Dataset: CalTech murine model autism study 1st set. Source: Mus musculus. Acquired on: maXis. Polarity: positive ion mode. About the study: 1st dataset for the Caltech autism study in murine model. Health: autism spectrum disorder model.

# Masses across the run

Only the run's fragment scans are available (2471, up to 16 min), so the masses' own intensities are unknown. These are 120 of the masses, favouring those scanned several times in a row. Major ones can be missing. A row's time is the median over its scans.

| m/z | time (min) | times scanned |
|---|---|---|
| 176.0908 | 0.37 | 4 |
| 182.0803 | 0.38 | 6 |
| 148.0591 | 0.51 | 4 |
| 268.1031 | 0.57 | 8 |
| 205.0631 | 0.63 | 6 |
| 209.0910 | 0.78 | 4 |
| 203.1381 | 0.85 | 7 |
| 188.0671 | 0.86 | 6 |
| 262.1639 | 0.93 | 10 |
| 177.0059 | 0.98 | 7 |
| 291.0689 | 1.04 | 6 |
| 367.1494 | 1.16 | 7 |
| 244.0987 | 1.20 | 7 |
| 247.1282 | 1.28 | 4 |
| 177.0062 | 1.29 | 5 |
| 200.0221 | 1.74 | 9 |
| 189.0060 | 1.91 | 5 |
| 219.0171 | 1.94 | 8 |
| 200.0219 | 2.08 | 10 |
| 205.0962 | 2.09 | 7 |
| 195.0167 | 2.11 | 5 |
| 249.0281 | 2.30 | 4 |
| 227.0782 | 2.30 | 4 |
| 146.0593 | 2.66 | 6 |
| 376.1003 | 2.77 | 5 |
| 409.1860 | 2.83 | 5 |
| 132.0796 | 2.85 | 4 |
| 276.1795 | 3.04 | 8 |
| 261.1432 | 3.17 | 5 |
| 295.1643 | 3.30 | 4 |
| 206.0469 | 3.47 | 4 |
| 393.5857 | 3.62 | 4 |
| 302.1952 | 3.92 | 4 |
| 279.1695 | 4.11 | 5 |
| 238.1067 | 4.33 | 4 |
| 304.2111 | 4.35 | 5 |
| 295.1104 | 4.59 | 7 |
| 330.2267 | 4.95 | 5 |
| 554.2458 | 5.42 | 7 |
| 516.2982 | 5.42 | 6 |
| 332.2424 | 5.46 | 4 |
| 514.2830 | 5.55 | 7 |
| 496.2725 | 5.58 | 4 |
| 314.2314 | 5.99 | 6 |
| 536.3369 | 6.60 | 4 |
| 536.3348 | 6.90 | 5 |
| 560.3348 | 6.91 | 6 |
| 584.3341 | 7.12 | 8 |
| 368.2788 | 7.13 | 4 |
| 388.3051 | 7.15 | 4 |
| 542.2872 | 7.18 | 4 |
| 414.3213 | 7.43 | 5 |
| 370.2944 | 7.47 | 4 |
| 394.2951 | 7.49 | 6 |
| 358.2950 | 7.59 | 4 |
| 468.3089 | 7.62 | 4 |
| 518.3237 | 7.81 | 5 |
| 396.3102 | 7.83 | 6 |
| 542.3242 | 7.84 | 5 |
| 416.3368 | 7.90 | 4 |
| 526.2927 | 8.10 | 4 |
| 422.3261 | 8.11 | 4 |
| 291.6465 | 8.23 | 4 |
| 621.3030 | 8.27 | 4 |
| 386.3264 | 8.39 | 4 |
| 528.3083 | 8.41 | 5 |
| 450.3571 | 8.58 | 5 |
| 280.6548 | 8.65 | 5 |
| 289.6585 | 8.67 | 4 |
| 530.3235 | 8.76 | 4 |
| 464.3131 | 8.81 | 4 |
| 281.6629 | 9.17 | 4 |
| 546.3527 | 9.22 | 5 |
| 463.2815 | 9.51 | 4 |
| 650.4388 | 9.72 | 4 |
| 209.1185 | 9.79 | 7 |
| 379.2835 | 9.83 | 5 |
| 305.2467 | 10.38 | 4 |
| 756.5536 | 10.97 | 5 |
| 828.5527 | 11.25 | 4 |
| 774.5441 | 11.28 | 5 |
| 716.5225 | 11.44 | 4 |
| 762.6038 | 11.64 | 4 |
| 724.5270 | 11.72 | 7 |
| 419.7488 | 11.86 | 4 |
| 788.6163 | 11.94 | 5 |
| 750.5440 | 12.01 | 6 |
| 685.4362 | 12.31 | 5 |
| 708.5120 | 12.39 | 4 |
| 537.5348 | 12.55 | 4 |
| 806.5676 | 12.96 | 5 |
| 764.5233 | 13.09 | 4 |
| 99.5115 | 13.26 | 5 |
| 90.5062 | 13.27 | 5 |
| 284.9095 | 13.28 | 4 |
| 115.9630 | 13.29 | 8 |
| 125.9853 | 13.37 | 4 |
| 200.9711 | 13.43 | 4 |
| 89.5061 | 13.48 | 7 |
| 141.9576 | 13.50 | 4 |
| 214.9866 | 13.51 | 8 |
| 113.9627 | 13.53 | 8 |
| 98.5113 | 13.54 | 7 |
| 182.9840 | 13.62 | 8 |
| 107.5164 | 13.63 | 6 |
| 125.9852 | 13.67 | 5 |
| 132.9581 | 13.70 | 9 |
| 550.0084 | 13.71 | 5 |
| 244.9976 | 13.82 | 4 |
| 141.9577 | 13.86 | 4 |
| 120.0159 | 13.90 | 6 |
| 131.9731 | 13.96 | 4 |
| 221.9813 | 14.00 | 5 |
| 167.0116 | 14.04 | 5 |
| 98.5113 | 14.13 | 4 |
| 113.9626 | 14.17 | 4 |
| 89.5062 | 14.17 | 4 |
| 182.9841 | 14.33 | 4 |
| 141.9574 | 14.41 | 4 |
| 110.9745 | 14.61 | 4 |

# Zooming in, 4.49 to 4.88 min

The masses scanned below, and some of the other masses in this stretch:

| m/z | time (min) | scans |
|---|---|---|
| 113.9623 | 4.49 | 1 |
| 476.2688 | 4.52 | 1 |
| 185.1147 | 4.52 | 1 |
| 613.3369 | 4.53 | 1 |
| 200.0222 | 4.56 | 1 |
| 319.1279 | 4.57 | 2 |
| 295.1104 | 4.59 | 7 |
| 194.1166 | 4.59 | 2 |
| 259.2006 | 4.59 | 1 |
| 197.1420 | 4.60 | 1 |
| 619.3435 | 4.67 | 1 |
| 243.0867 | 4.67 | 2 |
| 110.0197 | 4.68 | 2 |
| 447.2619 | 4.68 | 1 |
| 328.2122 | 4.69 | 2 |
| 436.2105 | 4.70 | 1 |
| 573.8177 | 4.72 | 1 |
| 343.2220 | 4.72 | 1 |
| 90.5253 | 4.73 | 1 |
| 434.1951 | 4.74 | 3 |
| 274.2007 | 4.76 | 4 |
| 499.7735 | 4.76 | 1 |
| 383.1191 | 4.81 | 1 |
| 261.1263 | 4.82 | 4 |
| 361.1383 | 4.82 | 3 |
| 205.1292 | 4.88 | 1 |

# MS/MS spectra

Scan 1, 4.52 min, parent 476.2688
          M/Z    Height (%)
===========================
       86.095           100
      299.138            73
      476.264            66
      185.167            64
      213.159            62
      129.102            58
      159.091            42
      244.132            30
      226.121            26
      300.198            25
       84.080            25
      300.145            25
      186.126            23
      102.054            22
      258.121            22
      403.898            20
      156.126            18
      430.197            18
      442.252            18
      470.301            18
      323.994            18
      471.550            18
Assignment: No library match. No formula scored well. Fragments with one fitting formula: 102.054 C4H8NO2+, 86.095 C5H12N+, 84.080 C5H10N+. Commonly read as 86.095 (leucine or isoleucine immonium), 84.080 (lysine or pipecolate immonium), though other structures fit.

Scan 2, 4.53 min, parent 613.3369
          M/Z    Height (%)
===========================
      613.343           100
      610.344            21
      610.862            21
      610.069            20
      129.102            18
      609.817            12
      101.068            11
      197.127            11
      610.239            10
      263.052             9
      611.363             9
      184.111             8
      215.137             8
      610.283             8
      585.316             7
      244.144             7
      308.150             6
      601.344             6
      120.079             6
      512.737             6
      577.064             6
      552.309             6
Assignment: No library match. No formula scored well. Fragments with one fitting formula: 129.102 C6H13N2O+.

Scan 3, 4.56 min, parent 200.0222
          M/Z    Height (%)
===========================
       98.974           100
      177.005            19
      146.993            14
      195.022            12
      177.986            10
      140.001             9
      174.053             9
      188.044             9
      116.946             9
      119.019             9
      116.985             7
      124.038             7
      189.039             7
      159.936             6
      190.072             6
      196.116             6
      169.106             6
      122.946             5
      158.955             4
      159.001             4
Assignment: Likely calcium adduct ion: CaC6H10NO4+. This scan alone may not settle the call. Estimated probability 0.95.

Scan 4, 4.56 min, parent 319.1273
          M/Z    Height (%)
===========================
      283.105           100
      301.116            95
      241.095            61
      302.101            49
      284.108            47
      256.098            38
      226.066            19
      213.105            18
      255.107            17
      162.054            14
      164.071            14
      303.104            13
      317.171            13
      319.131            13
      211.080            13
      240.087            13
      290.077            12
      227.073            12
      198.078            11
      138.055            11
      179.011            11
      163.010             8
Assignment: Likely formula C16H18N2O5 ([M+H]+, ion C16H19N2O5+). Estimated probability 0.82.
Fragment ions: 138.055 C7H8NO2+; 162.054 C9H8NO2+; 198.078 C12H10N2O+•; 240.087 C14H12N2O2+•; 241.095 C14H13N2O2+; 255.107 C12H17NO5+•; 283.105 C16H15N2O3+; 301.116 C16H17N2O4+; 302.101 C16H16NO5+

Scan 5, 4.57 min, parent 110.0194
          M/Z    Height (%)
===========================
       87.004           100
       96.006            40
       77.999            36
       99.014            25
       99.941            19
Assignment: Likely inorganic or metal-containing ion. Estimated probability 0.81.

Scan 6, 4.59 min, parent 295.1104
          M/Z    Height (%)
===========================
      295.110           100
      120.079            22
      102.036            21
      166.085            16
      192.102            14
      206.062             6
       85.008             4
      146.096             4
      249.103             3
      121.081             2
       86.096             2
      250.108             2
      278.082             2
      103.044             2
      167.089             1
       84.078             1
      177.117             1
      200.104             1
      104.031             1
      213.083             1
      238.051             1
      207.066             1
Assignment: Likely formula C14H18N2O3S ([M+H]+, ion C14H19N2O3S+). Estimated probability 0.88.
Candidates for C14H18N2O3S [M+H]+, with the chance of each: 20% CC1NC(C(=O)NC(Cc2ccccc2)C(=O)O)CS1; 80% other
Fragment ions: 86.096 C5H12N+; 102.036 C4H8NS+; 120.079 C8H10N+; 146.096 C10H12N+; 166.085 C9H12NO2+; 206.062 C11H12NOS+; 238.051 C11H12NO3S+; 249.103 C13H17N2OS+; 278.082 C14H16NO3S+; 295.110 C14H19N2O3S+ (precursor)

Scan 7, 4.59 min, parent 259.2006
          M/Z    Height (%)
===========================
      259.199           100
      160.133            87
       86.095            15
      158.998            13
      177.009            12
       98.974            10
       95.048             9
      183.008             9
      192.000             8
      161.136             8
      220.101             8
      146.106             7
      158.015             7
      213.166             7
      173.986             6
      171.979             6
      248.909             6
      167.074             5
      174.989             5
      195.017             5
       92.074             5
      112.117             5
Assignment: Likely formula C13H26N2O3 ([M+H]+, ion C13H27N2O3+). Estimated probability 0.81. Likely class: Carboxylic acids and derivatives.
Fragment ions: 86.095 C5H12N+; 95.048 C6H7O+; 160.133 C8H18NO2+; 259.199 C13H27N2O3+ (precursor)

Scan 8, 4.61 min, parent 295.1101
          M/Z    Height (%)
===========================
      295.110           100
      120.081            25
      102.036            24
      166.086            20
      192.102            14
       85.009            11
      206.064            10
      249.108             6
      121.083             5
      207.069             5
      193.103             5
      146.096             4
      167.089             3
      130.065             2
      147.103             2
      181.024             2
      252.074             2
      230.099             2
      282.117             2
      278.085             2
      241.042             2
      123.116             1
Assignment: Likely formula C14H18N2O3S ([M+H]+, ion C14H19N2O3S+). Estimated probability 0.88. Likely class: Carboxylic acids and derivatives.
Candidates for C14H18N2O3S [M+H]+, with the chance of each: 20% CC1NC(C(=O)NC(Cc2ccccc2)C(=O)O)CS1; 80% other
Fragment ions: 85.009 C4H5S+; 102.036 C4H8NS+; 120.081 C8H10N+; 123.116 C9H15+; 130.065 C9H8N+; 146.096 C10H12N+; 166.086 C9H12NO2+; 295.110 C14H19N2O3S+ (precursor)

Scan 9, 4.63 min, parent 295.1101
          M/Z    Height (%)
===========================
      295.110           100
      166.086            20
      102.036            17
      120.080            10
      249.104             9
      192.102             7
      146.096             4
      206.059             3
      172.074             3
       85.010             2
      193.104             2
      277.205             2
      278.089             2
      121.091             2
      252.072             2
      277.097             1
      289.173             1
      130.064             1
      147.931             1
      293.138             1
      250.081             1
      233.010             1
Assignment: Likely formula C14H18N2O3S ([M+H]+, ion C14H19N2O3S+). Estimated probability 0.87.
Candidates for C14H18N2O3S [M+H]+, with the chance of each: 20% CC1NC(C(=O)NC(Cc2ccccc2)C(=O)O)CS1; 80% other
Fragment ions: 85.010 C4H5S+; 102.036 C4H8NS+; 120.080 C8H10N+; 130.064 C9H8N+; 146.096 C10H12N+; 166.086 C9H12NO2+; 172.074 C11H10NO+; 192.102 C11H14NO2+; 249.104 C13H17N2OS+; 277.097 C14H17N2O2S+; 295.110 C14H19N2O3S+ (precursor)

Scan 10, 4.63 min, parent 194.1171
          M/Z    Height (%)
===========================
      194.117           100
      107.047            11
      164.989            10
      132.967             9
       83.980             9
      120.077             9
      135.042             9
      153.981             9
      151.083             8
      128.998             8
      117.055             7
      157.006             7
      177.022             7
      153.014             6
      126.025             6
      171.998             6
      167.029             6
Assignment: Best ion formula, uncertain: C11H16NO2+.

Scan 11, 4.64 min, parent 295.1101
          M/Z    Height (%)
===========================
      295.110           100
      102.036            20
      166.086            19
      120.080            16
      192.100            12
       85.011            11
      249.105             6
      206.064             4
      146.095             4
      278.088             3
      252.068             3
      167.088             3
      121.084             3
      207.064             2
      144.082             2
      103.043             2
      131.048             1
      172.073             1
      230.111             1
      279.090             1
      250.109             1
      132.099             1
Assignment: Likely formula C14H18N2O3S ([M+H]+, ion C14H19N2O3S+). Estimated probability 0.88.
Candidates for C14H18N2O3S [M+H]+, with the chance of each: 20% CC1NC(C(=O)NC(Cc2ccccc2)C(=O)O)CS1; 80% other
Fragment ions: 85.011 C4H5S+; 102.036 C4H8NS+; 120.080 C8H10N+; 131.048 C9H7O+; 146.095 C10H12N+; 166.086 C9H12NO2+; 172.073 C11H10NO+; 192.100 C11H14NO2+; 249.105 C13H17N2OS+; 252.068 C12H14NO3S+; 295.110 C14H19N2O3S+ (precursor)

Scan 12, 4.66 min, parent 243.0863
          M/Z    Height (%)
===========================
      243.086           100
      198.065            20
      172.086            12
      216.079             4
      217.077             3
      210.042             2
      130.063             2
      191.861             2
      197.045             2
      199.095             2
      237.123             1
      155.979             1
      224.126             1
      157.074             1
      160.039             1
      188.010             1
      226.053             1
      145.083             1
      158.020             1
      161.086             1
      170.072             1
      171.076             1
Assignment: Tentatively lumichrome, Cc1cc2nc3[nH]c(=O)[nH]c(=O)c3nc2cc1C or a related isomer (C12H10N4O2, [M+H]+). Estimated probability 0.56.
Candidates for C12H10N4O2 [M+H]+, with the chance of each: 35% lumichrome, Cc1cc2nc3[nH]c(=O)[nH]c(=O)c3nc2cc1C; 5% 6,7-dimethyl-1H-benzo[g]pteridine-2,4-dione, Cc1ccc2nc3[nH]c(=O)[nH]c(=O)c3nc2c1C; 4% Cn1ccc2c(-c3c[nH]c(=O)[nH]c3=O)ccnc21; 56% other
Fragment ions: 130.063 C9H8N+; 160.039 C9H6NO2+; 172.086 C10H10N3+; 198.065 C11H8N3O+; 199.095 C11H11N4+; 243.086 C12H11N4O2+ (precursor)

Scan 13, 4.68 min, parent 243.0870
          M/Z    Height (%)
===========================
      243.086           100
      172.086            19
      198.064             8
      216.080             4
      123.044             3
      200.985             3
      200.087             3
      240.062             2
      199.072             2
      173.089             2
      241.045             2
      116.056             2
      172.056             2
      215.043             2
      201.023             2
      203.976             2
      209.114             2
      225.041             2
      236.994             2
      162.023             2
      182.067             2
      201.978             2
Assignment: [M+H]+ of C12H10N4O2; best candidate, uncertain: lumichrome, Cc1cc2nc3[nH]c(=O)[nH]c(=O)c3nc2cc1C. Estimated probability 0.58. Likely class: Pteridines and derivatives.
Candidates for C12H10N4O2 [M+H]+, with the chance of each: 58% lumichrome, Cc1cc2nc3[nH]c(=O)[nH]c(=O)c3nc2cc1C; 10% 9,10-dimethylbenzo[g]pteridine-2,4-dione, Cc1cccc2nc3c(=O)[nH]c(=O)nc-3n(C)c12; 32% other
Fragment ions: 123.044 C7H7O2+; 172.086 C10H10N3+; 198.064 C11H8N3O+; 199.072 C11H9N3O+•; 243.086 C12H11N4O2+ (precursor)

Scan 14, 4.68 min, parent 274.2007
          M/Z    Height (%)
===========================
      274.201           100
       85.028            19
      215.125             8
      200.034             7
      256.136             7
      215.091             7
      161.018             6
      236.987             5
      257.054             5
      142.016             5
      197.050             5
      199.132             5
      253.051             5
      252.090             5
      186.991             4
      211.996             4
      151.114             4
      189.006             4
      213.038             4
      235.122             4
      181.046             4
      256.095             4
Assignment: Best ion formula, uncertain: C14H28NO4+.

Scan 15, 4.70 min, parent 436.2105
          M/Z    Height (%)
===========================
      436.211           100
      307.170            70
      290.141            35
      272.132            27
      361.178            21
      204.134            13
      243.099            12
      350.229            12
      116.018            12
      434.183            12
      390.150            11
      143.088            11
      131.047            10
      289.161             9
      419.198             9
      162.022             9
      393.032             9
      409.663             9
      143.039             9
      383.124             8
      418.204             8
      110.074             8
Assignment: Best ion formula, uncertain: C18H34N3O7S+. This scan alone may not settle the call. Estimated probability 0.73.
Candidates for C18H33N3O7S [M+H]+, with the chance of each: 5% CCC(O)CCCCCSCC(NC(=O)CCC(N)C(=O)O)C(=O)NCC(=O)O (in silico); 4% NC(CCC(=O)NC(CSCCCCCCCCO)C(=O)NCC(=O)O)C(=O)O (in silico); 3% Glutamyl-S-(C8H17O)-cysteinylglycine, CCCCCCCC(O)SCC(NC(=O)CCC(N)C(=O)O)C(=O)NCC(=O)O; 88% other
Fragment ions: 131.047 C7H5N3+•; 143.088 C8H15S+; 162.022 C5H8NO3S+; 272.132 C16H20N2S+•; 290.141 C13H24NO4S+; 361.178 C16H29N2O5S+; 436.211 C18H34N3O7S+ (precursor)

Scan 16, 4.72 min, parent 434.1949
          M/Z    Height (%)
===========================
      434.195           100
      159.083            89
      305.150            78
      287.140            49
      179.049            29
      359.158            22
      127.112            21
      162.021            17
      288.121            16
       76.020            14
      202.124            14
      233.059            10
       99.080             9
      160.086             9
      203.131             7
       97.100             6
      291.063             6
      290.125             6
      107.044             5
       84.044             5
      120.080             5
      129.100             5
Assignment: Likely formula C18H31N3O7S ([M+H]+, ion C18H32N3O7S+). Estimated probability 0.94.
Candidates for C18H31N3O7S [M+H]+, with the chance of each: 19% CCCCCC(=O)CCSCC(NC(=O)CCC(N)C(=O)O)C(=O)NCC(=O)O (in silico); 81% other
Fragment ions: 76.020 C2H6NS+; 84.044 C4H6NO+; 97.100 C7H13+; 99.080 C6H11O+; 107.044 C2H7N2O3+; 120.080 C8H10N+; 127.112 C8H15O+; 129.100 C6H13N2O+; 159.083 C8H15OS+; 162.021 C5H8NO3S+; 179.049 C13H7O+; 202.124 C10H20NOS+; 287.140 C13H23N2O3S+; 291.063 C10H15N2O6S+; 305.150 C13H25N2O4S+; 434.195 C18H32N3O7S+ (precursor)

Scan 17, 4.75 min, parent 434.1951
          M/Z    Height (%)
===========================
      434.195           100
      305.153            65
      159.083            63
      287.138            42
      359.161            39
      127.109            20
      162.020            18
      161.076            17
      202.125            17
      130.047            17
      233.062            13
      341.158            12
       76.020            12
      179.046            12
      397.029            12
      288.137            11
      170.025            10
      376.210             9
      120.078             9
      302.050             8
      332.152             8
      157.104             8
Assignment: Likely formula C18H31N3O7S ([M+H]+, ion C18H32N3O7S+). Estimated probability 0.90. Likely class: Carboxylic acids and derivatives. This scan alone may not settle the call.
Candidates for C18H31N3O7S [M+H]+, with the chance of each: 15% CCCCCC(=O)CCSCC(NC(=O)CCC(N)C(=O)O)C(=O)NCC(=O)O (in silico); 85% other
Fragment ions: 157.104 C9H17S+; 159.083 C8H15OS+; 170.025 C7H8NO2S+; 202.125 C10H20NOS+; 287.138 C16H19N2O3+; 332.152 C15H26NO5S+; 341.158 C17H25O7+; 359.161 C16H27N2O5S+; 434.195 C18H32N3O7S+ (precursor)

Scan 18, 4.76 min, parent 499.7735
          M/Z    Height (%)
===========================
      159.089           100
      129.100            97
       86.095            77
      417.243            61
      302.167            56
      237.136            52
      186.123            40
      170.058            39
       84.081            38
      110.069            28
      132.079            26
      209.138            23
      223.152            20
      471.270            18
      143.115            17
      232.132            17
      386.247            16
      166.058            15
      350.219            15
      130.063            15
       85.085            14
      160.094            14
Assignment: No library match. No formula scored well. Fragments with one fitting formula: 86.095 C5H12N+, 84.081 C5H10N+. Commonly read as 86.095 (leucine or isoleucine immonium), 84.081 (lysine or pipecolate immonium), though other structures fit.

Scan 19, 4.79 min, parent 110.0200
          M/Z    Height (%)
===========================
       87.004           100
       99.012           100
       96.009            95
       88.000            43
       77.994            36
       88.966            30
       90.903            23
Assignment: Likely inorganic or metal-containing ion. This scan alone may not settle the call. Estimated probability 0.89.

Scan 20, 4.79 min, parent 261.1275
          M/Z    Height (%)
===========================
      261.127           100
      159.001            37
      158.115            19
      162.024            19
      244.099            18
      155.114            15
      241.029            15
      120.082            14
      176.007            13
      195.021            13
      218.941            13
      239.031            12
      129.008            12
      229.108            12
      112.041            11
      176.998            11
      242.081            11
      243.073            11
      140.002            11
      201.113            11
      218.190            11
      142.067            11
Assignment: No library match. No formula scored well. Losses from the precursor: NH3 to 244.099.

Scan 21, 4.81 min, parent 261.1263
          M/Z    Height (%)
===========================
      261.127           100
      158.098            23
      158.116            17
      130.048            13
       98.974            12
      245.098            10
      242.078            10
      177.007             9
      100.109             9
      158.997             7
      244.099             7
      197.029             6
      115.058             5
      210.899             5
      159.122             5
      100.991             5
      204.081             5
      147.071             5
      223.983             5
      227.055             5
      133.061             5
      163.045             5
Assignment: Best ion formula, uncertain: C11H21N2O3S+. This scan alone may not settle the call.

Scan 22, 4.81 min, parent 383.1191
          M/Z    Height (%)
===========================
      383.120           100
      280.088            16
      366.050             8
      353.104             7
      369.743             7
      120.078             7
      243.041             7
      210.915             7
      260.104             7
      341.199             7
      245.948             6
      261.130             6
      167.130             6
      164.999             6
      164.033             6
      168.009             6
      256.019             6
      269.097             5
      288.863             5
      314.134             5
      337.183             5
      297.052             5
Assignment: The ion is C18H20N2NaO6+. Another ion of the same compound would help confirm this.

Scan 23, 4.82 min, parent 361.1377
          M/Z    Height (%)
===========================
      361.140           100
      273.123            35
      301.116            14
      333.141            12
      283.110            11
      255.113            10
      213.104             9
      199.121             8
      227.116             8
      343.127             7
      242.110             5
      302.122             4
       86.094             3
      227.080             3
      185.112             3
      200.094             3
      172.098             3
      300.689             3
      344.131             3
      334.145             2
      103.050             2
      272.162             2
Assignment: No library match. No formula scored well. Losses from the precursor: H2O to 343.127, CO to 333.141, C2H4O2 to 301.116.

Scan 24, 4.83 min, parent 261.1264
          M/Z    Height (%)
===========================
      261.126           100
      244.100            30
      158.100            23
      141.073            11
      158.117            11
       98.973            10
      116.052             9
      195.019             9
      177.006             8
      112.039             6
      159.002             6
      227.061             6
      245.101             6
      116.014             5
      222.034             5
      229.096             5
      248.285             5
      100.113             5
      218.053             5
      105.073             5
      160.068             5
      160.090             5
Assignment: Best ion formula, uncertain: C11H21N2O3S+. Estimated probability 0.59.
Fragment ions: 105.073 C5H13S+; 112.039 C5H6NO2+; 116.014 C4H6NOS+; 116.052 C5H10NS+; 141.073 C8H13S+; 158.100 C8H16NS+; 158.117 C8H16NO2+; 244.100 C11H18NO3S+; 261.126 C11H21N2O3S+ (precursor)

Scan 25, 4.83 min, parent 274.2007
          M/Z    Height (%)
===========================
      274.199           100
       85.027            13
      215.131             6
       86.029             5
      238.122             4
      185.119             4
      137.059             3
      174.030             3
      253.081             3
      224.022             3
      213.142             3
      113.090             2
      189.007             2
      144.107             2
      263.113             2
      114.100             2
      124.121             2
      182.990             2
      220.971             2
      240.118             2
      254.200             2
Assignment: Best ion formula, uncertain: C14H28NO4+.

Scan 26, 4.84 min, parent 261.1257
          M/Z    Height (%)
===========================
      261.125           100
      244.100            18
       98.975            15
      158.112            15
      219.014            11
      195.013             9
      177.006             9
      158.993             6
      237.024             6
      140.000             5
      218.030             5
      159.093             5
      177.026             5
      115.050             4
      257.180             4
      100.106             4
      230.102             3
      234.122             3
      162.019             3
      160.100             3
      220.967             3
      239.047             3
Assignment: Best ion formula, uncertain: C11H21N2O3S+. This scan alone may not settle the call.

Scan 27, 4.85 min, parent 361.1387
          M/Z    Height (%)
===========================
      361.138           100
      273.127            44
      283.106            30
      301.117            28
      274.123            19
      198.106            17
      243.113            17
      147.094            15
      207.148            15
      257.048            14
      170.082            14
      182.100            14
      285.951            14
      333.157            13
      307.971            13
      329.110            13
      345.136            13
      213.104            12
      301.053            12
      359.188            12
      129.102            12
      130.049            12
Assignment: Best ion formula, uncertain: C18H21N2O6+. This scan alone may not settle the call.

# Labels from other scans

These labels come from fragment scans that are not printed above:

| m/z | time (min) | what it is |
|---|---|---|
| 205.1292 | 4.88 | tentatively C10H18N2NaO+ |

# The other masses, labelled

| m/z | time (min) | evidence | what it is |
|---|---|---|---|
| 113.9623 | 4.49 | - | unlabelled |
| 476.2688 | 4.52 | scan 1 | unlabelled |
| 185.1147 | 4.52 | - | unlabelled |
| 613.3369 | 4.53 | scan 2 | unlabelled |
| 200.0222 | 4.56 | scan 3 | probably a calcium adduct ion |
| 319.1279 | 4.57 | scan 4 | probably C16H18N2O5 [M+H]+ |
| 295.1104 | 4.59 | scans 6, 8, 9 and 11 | probably C14H18N2O3S [M+H]+ |
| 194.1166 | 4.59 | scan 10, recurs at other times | tentatively C11H16NO2+ (perhaps background, or a peak's tail) |
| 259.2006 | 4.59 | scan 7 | probably C13H26N2O3 [M+H]+ |
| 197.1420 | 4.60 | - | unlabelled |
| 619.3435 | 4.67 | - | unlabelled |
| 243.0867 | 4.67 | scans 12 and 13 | tentatively lumichrome or an isomer, C12H10N4O2 [M+H]+ |
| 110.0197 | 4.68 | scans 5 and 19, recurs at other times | probably an inorganic or metal-containing ion (perhaps background, or a peak's tail) |
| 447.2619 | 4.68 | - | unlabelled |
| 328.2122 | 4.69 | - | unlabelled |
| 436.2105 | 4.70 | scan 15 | tentatively C18H34N3O7S+ |
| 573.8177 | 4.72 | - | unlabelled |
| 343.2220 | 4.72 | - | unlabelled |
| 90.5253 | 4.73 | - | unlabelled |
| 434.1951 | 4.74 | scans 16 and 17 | probably C18H31N3O7S [M+H]+ |
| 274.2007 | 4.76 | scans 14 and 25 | tentatively C14H28NO4+ |
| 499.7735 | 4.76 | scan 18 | unlabelled |
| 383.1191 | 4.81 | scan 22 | probably C18H20N2NaO6+ |
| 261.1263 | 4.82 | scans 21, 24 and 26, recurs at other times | tentatively C11H21N2O3S+ (perhaps background, or a peak's tail) |
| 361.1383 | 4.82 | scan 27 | tentatively C18H21N2O6+ |